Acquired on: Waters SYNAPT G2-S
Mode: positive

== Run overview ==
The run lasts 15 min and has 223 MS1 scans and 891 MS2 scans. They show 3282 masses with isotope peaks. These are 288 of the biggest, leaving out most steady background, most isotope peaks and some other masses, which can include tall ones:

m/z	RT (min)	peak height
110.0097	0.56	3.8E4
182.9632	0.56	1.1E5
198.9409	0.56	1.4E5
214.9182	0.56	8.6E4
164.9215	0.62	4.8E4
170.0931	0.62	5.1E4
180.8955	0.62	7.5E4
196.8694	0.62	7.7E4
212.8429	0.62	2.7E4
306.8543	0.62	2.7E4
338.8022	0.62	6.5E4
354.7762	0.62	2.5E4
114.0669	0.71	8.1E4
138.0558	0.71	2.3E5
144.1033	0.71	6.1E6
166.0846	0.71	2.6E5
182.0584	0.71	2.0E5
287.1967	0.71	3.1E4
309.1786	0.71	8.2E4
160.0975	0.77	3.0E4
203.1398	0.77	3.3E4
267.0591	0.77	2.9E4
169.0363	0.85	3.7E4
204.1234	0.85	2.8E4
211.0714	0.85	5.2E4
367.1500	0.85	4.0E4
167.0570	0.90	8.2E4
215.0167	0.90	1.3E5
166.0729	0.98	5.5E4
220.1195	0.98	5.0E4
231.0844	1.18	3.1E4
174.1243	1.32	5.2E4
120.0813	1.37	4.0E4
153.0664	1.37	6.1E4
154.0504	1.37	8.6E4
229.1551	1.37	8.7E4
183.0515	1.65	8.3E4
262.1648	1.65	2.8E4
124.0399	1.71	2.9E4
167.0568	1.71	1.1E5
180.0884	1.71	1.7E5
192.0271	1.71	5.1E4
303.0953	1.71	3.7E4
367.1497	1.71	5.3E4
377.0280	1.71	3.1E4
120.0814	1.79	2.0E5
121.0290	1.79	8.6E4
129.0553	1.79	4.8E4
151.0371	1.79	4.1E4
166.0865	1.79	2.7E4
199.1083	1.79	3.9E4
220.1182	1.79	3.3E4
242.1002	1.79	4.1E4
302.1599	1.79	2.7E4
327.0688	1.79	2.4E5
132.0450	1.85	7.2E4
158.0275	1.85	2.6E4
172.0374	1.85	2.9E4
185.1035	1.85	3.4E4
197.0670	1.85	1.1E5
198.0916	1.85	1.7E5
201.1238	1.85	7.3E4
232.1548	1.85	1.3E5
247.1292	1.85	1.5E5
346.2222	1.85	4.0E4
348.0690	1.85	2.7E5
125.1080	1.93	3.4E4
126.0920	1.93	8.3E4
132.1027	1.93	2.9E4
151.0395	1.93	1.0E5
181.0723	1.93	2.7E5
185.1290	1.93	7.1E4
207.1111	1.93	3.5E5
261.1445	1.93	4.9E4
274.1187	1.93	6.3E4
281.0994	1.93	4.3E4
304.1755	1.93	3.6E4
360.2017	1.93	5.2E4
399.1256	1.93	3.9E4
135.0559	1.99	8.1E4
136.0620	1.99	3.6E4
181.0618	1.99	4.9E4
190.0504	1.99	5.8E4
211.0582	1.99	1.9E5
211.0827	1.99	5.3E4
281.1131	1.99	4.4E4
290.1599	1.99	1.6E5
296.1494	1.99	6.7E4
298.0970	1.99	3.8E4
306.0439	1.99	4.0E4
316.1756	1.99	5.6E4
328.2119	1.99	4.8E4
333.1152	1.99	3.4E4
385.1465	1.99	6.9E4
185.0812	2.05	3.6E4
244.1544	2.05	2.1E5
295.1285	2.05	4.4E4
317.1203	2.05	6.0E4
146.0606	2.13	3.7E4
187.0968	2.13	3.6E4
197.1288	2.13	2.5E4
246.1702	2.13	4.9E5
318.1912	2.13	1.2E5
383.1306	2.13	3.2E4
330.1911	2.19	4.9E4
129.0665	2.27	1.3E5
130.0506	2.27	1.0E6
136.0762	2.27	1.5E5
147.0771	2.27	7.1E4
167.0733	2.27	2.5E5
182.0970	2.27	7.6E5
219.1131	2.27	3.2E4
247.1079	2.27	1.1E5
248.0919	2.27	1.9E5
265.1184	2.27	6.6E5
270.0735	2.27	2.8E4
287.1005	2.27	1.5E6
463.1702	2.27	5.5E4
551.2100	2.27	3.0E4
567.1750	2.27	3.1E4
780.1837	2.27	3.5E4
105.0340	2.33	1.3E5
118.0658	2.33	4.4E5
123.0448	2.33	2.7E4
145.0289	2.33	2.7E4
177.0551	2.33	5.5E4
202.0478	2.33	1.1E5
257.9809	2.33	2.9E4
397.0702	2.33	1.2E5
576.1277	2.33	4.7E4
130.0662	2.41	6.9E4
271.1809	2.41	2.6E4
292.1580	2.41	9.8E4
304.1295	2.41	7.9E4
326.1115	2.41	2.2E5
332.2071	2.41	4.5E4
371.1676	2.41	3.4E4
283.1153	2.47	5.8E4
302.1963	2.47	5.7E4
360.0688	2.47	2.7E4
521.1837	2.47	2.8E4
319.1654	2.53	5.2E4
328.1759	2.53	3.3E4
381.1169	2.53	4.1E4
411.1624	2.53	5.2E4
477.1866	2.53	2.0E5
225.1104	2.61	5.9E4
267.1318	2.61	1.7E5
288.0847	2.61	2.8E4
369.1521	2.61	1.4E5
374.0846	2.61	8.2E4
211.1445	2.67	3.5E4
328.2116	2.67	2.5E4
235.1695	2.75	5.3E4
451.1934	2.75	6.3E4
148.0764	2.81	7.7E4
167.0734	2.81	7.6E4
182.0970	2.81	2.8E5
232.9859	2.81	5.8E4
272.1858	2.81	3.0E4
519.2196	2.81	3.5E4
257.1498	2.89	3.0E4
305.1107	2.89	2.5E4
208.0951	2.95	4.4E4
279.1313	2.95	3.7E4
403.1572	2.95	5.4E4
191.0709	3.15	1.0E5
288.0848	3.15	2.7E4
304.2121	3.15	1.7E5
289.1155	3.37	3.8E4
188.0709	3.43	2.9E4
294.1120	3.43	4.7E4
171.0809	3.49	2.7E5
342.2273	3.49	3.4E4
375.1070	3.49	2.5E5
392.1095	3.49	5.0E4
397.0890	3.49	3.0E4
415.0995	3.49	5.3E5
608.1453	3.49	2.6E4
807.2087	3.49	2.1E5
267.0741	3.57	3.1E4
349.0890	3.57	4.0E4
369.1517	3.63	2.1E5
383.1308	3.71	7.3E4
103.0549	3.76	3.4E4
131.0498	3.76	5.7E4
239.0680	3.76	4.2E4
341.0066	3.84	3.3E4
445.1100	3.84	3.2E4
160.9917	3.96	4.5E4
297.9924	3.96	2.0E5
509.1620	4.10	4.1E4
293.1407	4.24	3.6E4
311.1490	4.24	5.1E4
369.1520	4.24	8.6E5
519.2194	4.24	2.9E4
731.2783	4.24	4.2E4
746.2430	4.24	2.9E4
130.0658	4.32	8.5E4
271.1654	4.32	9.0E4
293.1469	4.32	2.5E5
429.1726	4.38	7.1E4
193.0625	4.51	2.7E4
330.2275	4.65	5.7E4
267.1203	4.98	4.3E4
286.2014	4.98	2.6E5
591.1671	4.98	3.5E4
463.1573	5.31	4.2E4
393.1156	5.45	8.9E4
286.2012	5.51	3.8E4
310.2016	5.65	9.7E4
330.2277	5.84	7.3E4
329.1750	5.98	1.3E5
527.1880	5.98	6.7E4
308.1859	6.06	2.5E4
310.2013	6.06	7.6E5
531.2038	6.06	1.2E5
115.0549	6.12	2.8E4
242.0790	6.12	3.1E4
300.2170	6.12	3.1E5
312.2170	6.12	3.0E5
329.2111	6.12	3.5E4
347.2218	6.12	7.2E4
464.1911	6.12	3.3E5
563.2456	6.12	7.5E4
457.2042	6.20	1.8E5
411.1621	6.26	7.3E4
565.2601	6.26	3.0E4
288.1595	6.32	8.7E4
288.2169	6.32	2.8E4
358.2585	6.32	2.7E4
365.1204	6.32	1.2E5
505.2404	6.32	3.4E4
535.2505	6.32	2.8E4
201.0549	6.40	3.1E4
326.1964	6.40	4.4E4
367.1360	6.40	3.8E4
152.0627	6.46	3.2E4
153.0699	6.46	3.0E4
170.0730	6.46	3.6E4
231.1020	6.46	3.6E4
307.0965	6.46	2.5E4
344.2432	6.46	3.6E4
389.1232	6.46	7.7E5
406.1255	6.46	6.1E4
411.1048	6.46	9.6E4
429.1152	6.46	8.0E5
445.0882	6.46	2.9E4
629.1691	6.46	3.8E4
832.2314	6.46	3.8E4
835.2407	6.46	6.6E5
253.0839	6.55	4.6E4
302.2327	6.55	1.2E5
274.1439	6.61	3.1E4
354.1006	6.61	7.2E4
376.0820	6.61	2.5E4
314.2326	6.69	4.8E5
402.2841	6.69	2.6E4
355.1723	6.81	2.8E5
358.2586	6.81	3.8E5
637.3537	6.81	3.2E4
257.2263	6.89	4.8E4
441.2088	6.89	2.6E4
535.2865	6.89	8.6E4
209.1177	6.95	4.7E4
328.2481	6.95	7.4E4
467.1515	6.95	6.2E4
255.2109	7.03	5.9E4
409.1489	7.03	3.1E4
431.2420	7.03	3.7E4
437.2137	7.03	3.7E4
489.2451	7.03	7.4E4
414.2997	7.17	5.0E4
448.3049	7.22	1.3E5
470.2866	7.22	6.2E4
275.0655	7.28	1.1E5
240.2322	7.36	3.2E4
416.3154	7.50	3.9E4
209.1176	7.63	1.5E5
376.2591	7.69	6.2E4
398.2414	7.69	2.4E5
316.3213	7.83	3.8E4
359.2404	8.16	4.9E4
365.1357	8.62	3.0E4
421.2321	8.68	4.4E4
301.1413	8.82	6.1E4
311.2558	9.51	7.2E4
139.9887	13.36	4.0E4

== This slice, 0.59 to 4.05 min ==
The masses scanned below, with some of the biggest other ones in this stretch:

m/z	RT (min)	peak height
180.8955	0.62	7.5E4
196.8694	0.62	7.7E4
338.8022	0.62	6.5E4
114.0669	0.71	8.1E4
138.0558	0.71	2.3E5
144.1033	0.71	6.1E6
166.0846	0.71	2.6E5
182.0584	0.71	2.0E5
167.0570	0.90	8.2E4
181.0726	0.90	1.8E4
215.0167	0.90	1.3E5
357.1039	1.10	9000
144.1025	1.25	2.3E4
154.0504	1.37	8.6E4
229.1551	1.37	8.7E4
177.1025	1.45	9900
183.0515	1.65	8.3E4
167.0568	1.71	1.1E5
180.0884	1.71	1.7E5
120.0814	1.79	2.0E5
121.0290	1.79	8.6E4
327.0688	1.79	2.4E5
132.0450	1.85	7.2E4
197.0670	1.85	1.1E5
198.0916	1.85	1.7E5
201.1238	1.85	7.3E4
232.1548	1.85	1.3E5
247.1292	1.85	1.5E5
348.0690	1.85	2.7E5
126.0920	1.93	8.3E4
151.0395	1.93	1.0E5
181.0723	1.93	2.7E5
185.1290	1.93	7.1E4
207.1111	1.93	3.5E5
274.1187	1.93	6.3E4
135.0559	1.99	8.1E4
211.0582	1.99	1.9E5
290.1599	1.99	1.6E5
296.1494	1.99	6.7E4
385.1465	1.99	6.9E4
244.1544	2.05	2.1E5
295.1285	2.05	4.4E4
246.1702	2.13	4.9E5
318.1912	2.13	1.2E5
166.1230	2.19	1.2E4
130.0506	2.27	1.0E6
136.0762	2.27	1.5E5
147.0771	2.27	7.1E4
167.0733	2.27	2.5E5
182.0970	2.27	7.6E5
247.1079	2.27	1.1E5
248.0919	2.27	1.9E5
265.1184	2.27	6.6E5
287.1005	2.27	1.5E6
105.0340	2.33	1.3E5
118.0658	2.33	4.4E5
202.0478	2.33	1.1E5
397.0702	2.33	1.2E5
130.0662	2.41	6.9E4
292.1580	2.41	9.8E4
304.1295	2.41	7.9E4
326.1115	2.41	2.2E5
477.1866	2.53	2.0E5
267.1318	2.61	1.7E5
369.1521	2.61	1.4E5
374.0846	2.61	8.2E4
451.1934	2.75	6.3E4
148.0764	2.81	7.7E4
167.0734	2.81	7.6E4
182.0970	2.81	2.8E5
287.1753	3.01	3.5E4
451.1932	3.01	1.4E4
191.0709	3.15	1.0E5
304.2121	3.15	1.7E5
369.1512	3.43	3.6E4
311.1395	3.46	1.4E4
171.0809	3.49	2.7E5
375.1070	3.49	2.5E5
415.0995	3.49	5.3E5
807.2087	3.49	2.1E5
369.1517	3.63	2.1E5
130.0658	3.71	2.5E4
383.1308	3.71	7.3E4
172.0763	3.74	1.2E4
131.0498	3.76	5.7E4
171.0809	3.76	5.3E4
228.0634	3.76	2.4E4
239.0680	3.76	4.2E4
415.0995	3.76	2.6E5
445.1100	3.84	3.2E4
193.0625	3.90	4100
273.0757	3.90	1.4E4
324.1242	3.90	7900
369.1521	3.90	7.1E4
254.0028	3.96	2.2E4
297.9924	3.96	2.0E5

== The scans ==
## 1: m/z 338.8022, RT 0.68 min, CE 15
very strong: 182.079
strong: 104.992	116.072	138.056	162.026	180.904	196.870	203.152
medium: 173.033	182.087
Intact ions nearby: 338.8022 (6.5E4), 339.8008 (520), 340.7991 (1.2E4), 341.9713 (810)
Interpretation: By mass alone: 116.072 C5H10NO2+.

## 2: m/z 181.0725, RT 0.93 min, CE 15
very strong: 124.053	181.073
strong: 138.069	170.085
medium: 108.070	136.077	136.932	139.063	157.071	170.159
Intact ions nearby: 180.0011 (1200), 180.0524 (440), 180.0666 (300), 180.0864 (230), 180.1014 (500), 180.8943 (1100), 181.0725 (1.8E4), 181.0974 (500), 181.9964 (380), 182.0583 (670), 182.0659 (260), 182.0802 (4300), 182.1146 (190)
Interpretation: Tentative composition C7H9N4O2+.

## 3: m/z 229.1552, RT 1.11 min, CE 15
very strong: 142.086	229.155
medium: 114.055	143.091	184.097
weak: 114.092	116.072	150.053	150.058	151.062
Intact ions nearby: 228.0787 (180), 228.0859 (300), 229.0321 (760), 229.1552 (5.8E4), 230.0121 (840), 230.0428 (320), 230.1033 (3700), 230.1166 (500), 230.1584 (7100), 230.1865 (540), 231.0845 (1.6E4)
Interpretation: Tentative composition C11H21N2O3+.
Assigned peaks: m/z 229.155 C11H21N2O3+ precursor; m/z 184.097 C9H14NO3+ (loss of C2H7N); m/z 142.086 C7H12NO2+ (loss of C4H9NO); m/z 114.055 C5H8NO2+ (loss of C6H13NO)

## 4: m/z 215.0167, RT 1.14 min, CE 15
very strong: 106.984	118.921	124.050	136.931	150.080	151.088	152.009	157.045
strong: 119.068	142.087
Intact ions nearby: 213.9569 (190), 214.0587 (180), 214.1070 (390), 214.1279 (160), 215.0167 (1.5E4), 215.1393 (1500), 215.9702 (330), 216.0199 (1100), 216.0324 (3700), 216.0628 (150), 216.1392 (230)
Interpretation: Not annotated.

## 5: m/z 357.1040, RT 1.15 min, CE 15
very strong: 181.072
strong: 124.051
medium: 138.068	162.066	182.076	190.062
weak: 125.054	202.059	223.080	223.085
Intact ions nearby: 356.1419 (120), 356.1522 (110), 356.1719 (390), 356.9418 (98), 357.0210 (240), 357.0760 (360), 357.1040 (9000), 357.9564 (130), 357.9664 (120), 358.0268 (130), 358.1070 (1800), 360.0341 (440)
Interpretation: C13H17N4O8+; most likely C13H16N4O8 as [M+H]+. No structure assigned. This scan alone may not settle the call.
Assigned peaks: m/z 190.062 C9H8N3O2+ (loss of C4H9NO6); m/z 181.072 C7H9N4O2+ (loss of C6H8O6); m/z 162.066 C8H8N3O+ (loss of C5H9NO7); m/z 124.051 C5H6N3O+

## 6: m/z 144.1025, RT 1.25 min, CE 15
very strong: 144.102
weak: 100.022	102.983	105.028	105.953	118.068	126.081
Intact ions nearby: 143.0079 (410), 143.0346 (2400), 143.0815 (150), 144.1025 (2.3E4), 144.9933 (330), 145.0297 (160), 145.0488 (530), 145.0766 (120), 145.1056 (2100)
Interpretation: Tentative composition C7H14NO2+.

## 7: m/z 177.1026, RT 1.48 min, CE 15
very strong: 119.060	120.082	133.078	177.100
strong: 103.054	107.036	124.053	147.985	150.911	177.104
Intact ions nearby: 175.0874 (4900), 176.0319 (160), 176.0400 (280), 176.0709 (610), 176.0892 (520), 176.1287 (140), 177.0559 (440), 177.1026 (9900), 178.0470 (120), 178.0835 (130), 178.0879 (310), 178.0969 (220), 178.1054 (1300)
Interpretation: Tentative composition C10H13N2O+. Much of the strong signal is not assigned to this ion.

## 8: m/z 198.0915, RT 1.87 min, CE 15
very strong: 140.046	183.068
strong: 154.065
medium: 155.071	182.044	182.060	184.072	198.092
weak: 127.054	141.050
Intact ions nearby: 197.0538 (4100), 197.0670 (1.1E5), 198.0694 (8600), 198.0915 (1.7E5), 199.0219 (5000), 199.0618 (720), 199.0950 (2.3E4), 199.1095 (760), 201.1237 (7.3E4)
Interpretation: Tentative composition C13H12NO+.
Assigned peaks: m/z 198.092 C13H12NO+ precursor; m/z 182.060 C12H8NO+ (loss of CH4); m/z 154.065 C11H8N+ (loss of C2H4O)

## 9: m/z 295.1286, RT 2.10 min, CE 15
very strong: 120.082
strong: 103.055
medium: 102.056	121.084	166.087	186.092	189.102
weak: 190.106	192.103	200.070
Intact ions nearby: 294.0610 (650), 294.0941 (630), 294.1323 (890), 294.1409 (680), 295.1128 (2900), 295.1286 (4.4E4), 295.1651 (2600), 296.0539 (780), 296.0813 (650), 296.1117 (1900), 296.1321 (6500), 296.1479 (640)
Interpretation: C14H19N2O5+; most likely C14H18N2O5 as [M+H]+. No structure assigned. Likely class: Carboxylic acids and derivatives.
Structure candidates for C14H18N2O5 [M+H]+, most likely first: Glutamylphenylalanine, NC(CCC(=O)NC(Cc1ccccc1)C(=O)O)C(=O)O, p=0.16; not listed, p=0.84
Assigned peaks: m/z 200.070 C12H10NO2+; m/z 192.103 C11H14NO2+ (loss of C3H5NO3); m/z 190.106 C8H16NO4+ (loss of C6H3NO); m/z 189.102 C11H13N2O+ (loss of C3H6O4); m/z 186.092 C12H12NO+ (loss of C2H7NO4); m/z 166.087 C9H12NO2+ (loss of C5H7NO3); m/z 120.082 C8H10N+ (loss of C6H9NO5); m/z 103.055 C8H7+ (loss of C6H12N2O5); m/z 102.056 C4H8NO2+ (loss of C10H11NO3)

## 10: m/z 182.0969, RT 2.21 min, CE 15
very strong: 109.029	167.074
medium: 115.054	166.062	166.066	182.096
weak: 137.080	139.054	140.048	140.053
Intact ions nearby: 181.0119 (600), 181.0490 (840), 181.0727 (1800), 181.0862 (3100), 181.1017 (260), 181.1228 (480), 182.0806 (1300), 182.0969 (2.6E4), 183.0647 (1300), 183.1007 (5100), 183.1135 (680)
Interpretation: Tentative composition C13H12N+. Much of the strong signal is not assigned to this ion.

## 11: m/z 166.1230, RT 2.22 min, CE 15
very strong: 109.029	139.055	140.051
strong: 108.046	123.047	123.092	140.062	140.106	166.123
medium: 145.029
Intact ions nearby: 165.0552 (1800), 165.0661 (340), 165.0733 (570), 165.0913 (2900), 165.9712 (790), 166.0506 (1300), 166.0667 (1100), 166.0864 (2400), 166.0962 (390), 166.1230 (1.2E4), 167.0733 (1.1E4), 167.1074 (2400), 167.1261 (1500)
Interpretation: Tentative composition C10H16NO+. Much of the strong signal is not assigned to this ion.

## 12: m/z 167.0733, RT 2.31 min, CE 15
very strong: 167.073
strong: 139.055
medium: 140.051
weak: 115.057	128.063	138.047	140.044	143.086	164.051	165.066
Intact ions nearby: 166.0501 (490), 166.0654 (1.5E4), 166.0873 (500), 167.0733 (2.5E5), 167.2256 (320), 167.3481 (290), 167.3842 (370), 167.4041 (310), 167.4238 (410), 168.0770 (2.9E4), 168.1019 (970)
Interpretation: Appears at about the same time as scan 10, which has this ion among its fragments, so it may be a piece broken off in the ion source. Going by this scan only: Unknown.

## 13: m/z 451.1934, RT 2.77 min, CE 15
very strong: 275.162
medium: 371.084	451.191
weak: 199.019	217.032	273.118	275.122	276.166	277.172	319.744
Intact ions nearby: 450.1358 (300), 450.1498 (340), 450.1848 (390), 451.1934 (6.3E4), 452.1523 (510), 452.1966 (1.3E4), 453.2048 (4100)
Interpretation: C21H32NaO9+; most likely C21H32O9 as [M+Na]+. No structure assigned.
Assigned peaks: m/z 451.191 C21H32NaO9+ precursor; m/z 275.162 C15H24NaO3+ (loss of C6H8O6); m/z 273.118 C9H21O9+ (loss of C12H11Na); m/z 217.032 C6H10NaO7+

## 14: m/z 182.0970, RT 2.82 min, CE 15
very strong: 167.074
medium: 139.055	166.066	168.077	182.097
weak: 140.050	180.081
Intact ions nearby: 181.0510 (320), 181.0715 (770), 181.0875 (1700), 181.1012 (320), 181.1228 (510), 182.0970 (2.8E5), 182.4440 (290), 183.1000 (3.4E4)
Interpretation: C13H12N+; most likely C13H11N as [M+H]+. No structure assigned.
Assigned peaks: m/z 182.097 C13H12N+ precursor; m/z 166.066 C12H8N+ (loss of CH4); m/z 139.055 C11H7+ (loss of C2H5N)

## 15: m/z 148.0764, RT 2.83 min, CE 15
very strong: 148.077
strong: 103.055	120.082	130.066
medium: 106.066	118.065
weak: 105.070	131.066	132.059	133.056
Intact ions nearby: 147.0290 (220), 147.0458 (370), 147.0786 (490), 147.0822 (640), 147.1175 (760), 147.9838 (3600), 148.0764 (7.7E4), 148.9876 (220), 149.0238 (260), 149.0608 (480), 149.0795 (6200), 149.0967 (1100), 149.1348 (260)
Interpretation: C9H10NO+; most likely C9H9NO as [M+H]+. No structure assigned.
Assigned peaks: m/z 148.077 C9H10NO+ precursor; m/z 130.066 C9H8N+ (loss of H2O); m/z 120.082 C8H10N+ (loss of CO); m/z 118.065 C8H8N+ (loss of CH2O); m/z 106.066 C7H8N+ (loss of C2H2O); m/z 105.070 C8H9+ (loss of HNCO); m/z 103.055 C8H7+ (loss of CH3NO)

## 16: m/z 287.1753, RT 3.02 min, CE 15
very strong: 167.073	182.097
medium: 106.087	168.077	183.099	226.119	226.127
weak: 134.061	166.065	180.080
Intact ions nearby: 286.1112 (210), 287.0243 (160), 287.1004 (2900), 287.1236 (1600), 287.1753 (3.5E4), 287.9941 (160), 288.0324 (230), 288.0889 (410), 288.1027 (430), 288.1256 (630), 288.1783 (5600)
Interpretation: Likely CC(OCC[N+](C)(C)[O-])(c1ccccc1)c1ccccn1 (C17H22N2O2, [M+H]+). Likely class: Benzene and substituted derivatives.
Structure candidates for C17H22N2O2 [M+H]+, most likely first: CC(OCC[N+](C)(C)[O-])(c1ccccc1)c1ccccn1, p=0.70; not listed, p=0.30
Assigned peaks: m/z 182.097 C13H12N+ (*C(C)(c1ccccc1)c1ccccn1); m/z 106.087 C4H12NO2+ (*OCC[N+](C)(C)[O-])

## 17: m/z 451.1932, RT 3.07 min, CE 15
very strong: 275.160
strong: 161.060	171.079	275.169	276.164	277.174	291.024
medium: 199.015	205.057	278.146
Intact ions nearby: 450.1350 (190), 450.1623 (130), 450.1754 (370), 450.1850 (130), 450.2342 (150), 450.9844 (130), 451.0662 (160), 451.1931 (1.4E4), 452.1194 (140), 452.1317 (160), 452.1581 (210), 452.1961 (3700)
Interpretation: Precursor loses C6H8O6 to 275.160.

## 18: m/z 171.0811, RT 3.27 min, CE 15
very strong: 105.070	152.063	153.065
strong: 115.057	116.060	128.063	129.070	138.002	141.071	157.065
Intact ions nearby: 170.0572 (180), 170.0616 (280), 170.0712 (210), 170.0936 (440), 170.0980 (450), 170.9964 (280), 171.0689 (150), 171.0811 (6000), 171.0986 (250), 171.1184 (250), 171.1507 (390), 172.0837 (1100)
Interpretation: Composition C12H11O+; not identified further.

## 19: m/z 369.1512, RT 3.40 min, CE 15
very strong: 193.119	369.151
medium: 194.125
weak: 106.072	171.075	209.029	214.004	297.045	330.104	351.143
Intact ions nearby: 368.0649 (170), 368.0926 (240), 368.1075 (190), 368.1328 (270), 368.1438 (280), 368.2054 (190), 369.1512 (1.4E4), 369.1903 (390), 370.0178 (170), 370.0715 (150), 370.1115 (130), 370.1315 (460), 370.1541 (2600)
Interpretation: Tentative composition C16H26NaO8+. This scan alone may not settle the call.
Assigned peaks: m/z 369.151 C16H26NaO8+ precursor; m/z 351.143 C16H24NaO7+ (loss of H2O); m/z 209.029 C6H9O8+ (loss of C10H17Na); m/z 193.119 C10H18NaO2+ (loss of C6H8O6)

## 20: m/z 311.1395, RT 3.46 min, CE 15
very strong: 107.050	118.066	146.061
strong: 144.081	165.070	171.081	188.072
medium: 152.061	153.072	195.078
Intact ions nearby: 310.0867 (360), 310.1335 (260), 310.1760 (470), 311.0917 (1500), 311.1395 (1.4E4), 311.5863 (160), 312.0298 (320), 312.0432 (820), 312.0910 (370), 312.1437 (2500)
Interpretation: Tentative composition C18H19N2O3+.
Structure candidates for C18H18N2O3 [M+H]+, most likely first: O=C(O)C(Cc1c[nH]c2ccccc12)NCc1ccc(O)cc1, p=0.29; O=C(O)C(Cc1c[nH]c2ccccc12)NCc1ccccc1O, p=0.13; not listed, p=0.58
Assigned peaks: m/z 195.078 C9H11N2O3+ (loss of C9H8); m/z 188.072 C11H10NO2+ (loss of C7H9NO); m/z 171.081 C12H11O+ (loss of C6H8N2O2); m/z 165.070 C13H9+ (loss of C5H10N2O3); m/z 146.061 C9H8NO+ (loss of C9H11NO2); m/z 144.081 C10H10N+ (loss of C8H9NO3); m/z 118.066 C8H8N+ (loss of C10H11NO3); m/z 107.050 C7H7O+

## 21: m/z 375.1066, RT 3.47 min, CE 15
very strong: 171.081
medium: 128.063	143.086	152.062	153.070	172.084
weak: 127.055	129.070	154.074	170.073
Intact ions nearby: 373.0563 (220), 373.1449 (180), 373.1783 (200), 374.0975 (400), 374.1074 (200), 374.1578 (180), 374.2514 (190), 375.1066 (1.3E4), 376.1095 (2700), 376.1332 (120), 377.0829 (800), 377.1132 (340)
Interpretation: By mass alone: 143.086 C11H11+. Tentative formulas, best first: C13H20N4O7P+ 0.14.

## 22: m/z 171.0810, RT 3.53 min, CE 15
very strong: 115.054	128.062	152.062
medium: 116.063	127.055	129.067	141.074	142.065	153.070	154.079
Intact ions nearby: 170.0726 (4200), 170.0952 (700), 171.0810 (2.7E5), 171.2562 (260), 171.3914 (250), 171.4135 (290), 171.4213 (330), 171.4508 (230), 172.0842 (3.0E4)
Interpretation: C12H11O+; most likely C12H10O as [M+H]+. No structure assigned.
Assigned peaks: m/z 153.070 C12H9+ (loss of H2O); m/z 127.055 C10H7+ (loss of C2H4O); m/z 115.054 C9H7+ (loss of C3H4O)

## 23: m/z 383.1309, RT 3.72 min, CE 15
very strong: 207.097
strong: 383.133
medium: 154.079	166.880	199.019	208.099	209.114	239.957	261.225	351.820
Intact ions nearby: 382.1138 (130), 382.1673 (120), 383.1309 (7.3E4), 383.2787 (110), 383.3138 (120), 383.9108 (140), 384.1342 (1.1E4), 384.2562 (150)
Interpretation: Tentative composition C16H24NaO9+. This scan alone may not settle the call.

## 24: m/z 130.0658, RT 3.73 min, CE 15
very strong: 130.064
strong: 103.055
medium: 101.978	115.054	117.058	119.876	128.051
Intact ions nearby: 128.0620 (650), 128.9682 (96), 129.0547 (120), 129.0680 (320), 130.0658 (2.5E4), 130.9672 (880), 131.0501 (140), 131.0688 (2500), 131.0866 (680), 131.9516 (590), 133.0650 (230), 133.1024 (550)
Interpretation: Composition C9H8N+; not identified further.
Assigned peaks: m/z 130.064 C9H8N+ precursor; m/z 103.055 C8H7+ (loss of HCN)

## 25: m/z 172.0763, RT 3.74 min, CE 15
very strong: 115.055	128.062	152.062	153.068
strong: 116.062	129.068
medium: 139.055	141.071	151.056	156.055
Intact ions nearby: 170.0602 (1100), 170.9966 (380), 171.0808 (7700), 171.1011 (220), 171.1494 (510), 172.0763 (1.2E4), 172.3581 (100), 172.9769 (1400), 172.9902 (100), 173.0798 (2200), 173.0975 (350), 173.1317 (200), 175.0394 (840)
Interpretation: Tentative composition C11H10NO+.

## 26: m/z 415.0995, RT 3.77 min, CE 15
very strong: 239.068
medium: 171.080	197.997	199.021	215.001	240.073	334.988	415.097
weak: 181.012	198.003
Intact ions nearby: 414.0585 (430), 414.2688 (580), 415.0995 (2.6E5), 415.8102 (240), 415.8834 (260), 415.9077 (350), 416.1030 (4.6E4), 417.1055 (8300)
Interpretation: Precursor loses C6H8O6 to 239.068. Tentative formulas, best first: C17H23N2O6S2+ 0.16.

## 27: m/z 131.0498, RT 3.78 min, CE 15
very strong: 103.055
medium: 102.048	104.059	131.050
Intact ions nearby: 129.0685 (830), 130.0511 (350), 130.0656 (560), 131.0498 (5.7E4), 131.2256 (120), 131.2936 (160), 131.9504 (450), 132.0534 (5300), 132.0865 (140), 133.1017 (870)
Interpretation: Composition C9H7O+; not identified further.
Structure candidates for C9H8O2 [M+H-H2O]+, most likely first: Cinnamic acid, O=C(O)C=Cc1ccccc1, p=0.20; not listed, p=0.80
Assigned peaks: m/z 131.050 C9H7O+ precursor; m/z 103.055 C8H7+ (loss of CO)

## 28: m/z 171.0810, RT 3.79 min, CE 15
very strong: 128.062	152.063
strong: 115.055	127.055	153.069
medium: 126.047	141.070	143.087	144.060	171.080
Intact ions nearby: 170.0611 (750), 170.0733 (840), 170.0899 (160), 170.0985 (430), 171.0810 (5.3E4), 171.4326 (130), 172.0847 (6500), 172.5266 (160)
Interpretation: Composition C12H11O+; not identified further.
Assigned peaks: m/z 171.080 C12H11O+ precursor; m/z 143.087 C11H11+ (loss of CO); m/z 141.070 C11H9+ (loss of CH2O); m/z 127.055 C10H7+ (loss of C2H4O); m/z 115.055 C9H7+ (loss of C3H4O)

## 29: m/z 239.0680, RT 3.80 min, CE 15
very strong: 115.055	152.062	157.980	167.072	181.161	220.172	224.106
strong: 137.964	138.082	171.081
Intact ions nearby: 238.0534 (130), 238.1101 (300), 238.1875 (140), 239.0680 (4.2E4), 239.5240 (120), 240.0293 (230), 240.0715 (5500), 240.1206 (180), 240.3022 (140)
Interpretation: Composition C13H12NaO3+; not identified further. Another ion of the same compound would help confirm this. Much of the strong signal is not assigned to this ion.

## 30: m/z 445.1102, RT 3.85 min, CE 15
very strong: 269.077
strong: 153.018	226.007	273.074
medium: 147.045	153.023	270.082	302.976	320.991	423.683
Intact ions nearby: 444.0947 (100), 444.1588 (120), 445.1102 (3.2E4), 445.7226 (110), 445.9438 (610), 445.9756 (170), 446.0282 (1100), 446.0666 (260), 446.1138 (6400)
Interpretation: Tentative composition C20H22NaO10+.
Assigned peaks: m/z 269.077 C14H14NaO4+ (loss of C6H8O6); m/z 153.018 C7H5O4+; m/z 147.045 C9H7O2+

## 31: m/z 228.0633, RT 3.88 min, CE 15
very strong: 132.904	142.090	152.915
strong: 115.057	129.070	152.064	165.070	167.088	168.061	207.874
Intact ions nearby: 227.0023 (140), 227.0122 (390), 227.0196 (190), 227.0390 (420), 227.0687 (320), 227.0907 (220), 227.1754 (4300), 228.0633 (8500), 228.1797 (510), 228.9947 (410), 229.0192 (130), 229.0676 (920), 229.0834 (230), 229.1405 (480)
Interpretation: By mass alone: 129.070 C10H9+.

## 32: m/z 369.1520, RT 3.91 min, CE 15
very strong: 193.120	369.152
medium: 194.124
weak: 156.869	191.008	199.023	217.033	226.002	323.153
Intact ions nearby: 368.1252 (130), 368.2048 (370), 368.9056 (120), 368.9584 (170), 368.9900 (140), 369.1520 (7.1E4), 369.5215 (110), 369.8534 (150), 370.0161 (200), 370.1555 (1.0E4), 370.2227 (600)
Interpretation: Tentative composition C16H26NaO8+. This scan alone may not settle the call.
Assigned peaks: m/z 369.152 C16H26NaO8+ precursor; m/z 193.120 C10H18NaO2+ (loss of C6H8O6)

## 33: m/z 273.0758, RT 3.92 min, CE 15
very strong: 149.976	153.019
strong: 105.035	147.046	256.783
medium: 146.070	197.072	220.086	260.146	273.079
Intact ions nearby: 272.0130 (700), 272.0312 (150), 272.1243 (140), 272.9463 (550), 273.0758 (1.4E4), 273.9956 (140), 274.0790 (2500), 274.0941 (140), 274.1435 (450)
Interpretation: Appears at about the same time as scan 30, whose fragments include this mass, so it may be a piece broken off in the ion source. Going by this scan only: Tentative composition C15H13O5+. Much of the strong signal is not assigned to this ion.

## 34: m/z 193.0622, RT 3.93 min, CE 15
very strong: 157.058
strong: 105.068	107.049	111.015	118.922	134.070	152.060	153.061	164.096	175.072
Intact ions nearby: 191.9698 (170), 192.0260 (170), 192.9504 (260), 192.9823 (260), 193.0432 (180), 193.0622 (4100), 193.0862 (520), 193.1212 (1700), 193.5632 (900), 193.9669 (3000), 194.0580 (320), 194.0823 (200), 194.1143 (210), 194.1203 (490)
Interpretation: Composition C12H10NaO+; not identified further. Another ion of the same compound would help confirm this. Much of the strong signal is not assigned to this ion. The spectrum may be mixed.

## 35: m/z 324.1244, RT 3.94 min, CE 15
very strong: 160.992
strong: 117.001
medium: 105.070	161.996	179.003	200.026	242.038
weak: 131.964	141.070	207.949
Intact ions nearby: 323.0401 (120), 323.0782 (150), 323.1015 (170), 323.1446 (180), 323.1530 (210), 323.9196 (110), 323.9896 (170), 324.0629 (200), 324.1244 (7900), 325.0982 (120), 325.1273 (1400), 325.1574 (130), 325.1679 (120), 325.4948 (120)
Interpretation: By mass alone: 105.070 C8H9+. Tentative formulas, best first: C16H22NO4S+ 0.14.

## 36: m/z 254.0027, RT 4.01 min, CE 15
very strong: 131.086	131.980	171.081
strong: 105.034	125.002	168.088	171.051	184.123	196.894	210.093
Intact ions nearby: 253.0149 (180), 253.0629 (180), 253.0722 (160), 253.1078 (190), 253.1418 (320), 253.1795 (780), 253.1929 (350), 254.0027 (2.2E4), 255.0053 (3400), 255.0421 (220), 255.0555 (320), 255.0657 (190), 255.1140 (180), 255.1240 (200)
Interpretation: Not annotated.

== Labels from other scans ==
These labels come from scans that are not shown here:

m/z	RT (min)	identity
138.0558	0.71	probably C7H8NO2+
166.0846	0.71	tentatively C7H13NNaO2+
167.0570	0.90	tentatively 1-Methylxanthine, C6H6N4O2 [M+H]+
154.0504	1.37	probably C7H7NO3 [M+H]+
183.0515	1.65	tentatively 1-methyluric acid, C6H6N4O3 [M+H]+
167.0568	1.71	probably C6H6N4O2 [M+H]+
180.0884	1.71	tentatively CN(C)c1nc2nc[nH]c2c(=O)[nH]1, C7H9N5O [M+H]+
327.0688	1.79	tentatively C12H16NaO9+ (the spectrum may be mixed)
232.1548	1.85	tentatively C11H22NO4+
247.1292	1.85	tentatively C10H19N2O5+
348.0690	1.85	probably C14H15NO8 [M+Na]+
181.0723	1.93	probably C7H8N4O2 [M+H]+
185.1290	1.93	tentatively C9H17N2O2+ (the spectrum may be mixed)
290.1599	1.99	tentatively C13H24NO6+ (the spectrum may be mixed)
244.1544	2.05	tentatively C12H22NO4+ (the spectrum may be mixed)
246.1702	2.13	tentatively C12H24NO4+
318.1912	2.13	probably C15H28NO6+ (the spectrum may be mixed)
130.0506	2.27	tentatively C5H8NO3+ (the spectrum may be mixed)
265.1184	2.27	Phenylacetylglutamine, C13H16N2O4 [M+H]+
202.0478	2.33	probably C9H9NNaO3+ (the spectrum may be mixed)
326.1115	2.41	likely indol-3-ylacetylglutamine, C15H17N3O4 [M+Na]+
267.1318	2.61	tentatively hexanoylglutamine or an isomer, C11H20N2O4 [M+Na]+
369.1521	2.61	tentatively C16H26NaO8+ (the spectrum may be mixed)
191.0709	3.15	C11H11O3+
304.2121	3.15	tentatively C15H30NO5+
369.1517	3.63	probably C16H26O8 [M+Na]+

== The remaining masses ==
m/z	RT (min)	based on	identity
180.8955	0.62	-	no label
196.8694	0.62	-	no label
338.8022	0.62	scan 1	no label
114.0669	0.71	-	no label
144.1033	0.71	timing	probably [M+H]+ of the molecule that gives 166.0846 (tentatively C7H13NO2)
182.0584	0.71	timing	probably [M+K]+ of the molecule that gives 166.0846 (tentatively C7H13NO2)
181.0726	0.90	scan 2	tentatively C7H9N4O2+
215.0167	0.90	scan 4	no label
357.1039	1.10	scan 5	probably C13H16N4O8 [M+H]+
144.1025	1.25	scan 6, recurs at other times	tentatively C7H14NO2+ (perhaps background, or a peak's tail)
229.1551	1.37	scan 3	tentatively C11H21N2O3+
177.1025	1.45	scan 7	tentatively C10H13N2O+ (the spectrum may be mixed)
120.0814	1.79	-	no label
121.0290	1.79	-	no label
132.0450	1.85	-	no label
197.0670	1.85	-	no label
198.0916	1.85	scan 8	tentatively C13H12NO+
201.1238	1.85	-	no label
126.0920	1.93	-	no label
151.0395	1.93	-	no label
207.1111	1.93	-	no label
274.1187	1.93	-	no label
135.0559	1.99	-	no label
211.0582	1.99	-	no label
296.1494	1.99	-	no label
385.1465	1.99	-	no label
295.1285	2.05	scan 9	probably C14H18N2O5 [M+H]+
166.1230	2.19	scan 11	tentatively C10H16NO+ (the spectrum may be mixed)
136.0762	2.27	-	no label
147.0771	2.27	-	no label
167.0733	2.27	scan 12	no label
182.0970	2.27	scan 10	tentatively C13H12N+ (the spectrum may be mixed)
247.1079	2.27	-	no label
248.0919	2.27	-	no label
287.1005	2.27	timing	probably [M+Na]+ of the molecule that gives 265.1184 (Phenylacetylglutamine)
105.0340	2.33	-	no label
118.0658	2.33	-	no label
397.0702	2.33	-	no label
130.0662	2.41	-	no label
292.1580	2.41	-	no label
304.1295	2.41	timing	probably [M+H]+ of the molecule that gives 326.1115 (likely indol-3-ylacetylglutamine)
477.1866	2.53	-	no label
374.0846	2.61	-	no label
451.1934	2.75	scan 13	probably C21H32O9 [M+Na]+
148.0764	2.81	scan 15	probably C9H9NO [M+H]+
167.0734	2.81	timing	probably an in-source fragment of the molecule that gives 182.0970 (C13H11N)
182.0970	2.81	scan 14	probably C13H11N [M+H]+
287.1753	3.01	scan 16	likely CC(OCC[N+](C)(C)[O-])(c1ccccc1)c1ccccn1, C17H22N2O2 [M+H]+
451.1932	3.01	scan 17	no label
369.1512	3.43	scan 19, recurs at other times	tentatively C16H26NaO8+ (perhaps background, or a peak's tail)
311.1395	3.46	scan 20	tentatively C18H19N2O3+
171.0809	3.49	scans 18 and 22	probably C12H10O [M+H]+
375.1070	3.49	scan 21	no label
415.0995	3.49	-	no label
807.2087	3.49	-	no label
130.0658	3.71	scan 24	C9H8N+
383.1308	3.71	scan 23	tentatively C16H24NaO9+
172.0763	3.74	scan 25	tentatively C11H10NO+
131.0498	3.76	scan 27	C9H7O+
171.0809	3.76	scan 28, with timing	C12H11O+, probably an in-source fragment of the molecule that gives 239.0680 (C13H12NaO3+)
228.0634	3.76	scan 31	no label
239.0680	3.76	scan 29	probably C13H12NaO3+ (the spectrum may be mixed)
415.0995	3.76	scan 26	no label
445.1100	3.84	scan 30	tentatively C20H22NaO10+
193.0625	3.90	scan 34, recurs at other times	probably C12H10NaO+ (the spectrum may be mixed) (perhaps background, or a peak's tail)
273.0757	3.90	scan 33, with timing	C15H13O5+, probably an in-source fragment of the molecule that gives 445.1100 (tentatively C20H22NaO10+)
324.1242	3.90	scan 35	no label
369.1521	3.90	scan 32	tentatively C16H26NaO8+
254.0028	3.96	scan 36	no label
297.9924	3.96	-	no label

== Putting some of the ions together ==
- At 0.71 min, 3 masses probably come from one molecule, C7H13NO2: 166.0846 [M+Na]+, 144.1033 [M+H]+ and 182.0584 [M+K]+.
- At 2.27 min, 2 masses probably come from one molecule, Phenylacetylglutamine (C13H16N2O4): 265.1184 [M+H]+ and 287.1005 [M+Na]+.
- At 2.41 min, 2 masses probably come from one molecule, likely indol-3-ylacetylglutamine (C15H17N3O4): 326.1115 [M+Na]+ and 304.1295 [M+H]+.
- At 2.81 min, 2 masses probably come from one molecule, C13H11N: 182.0970 [M+H]+ and 167.0734 fragment.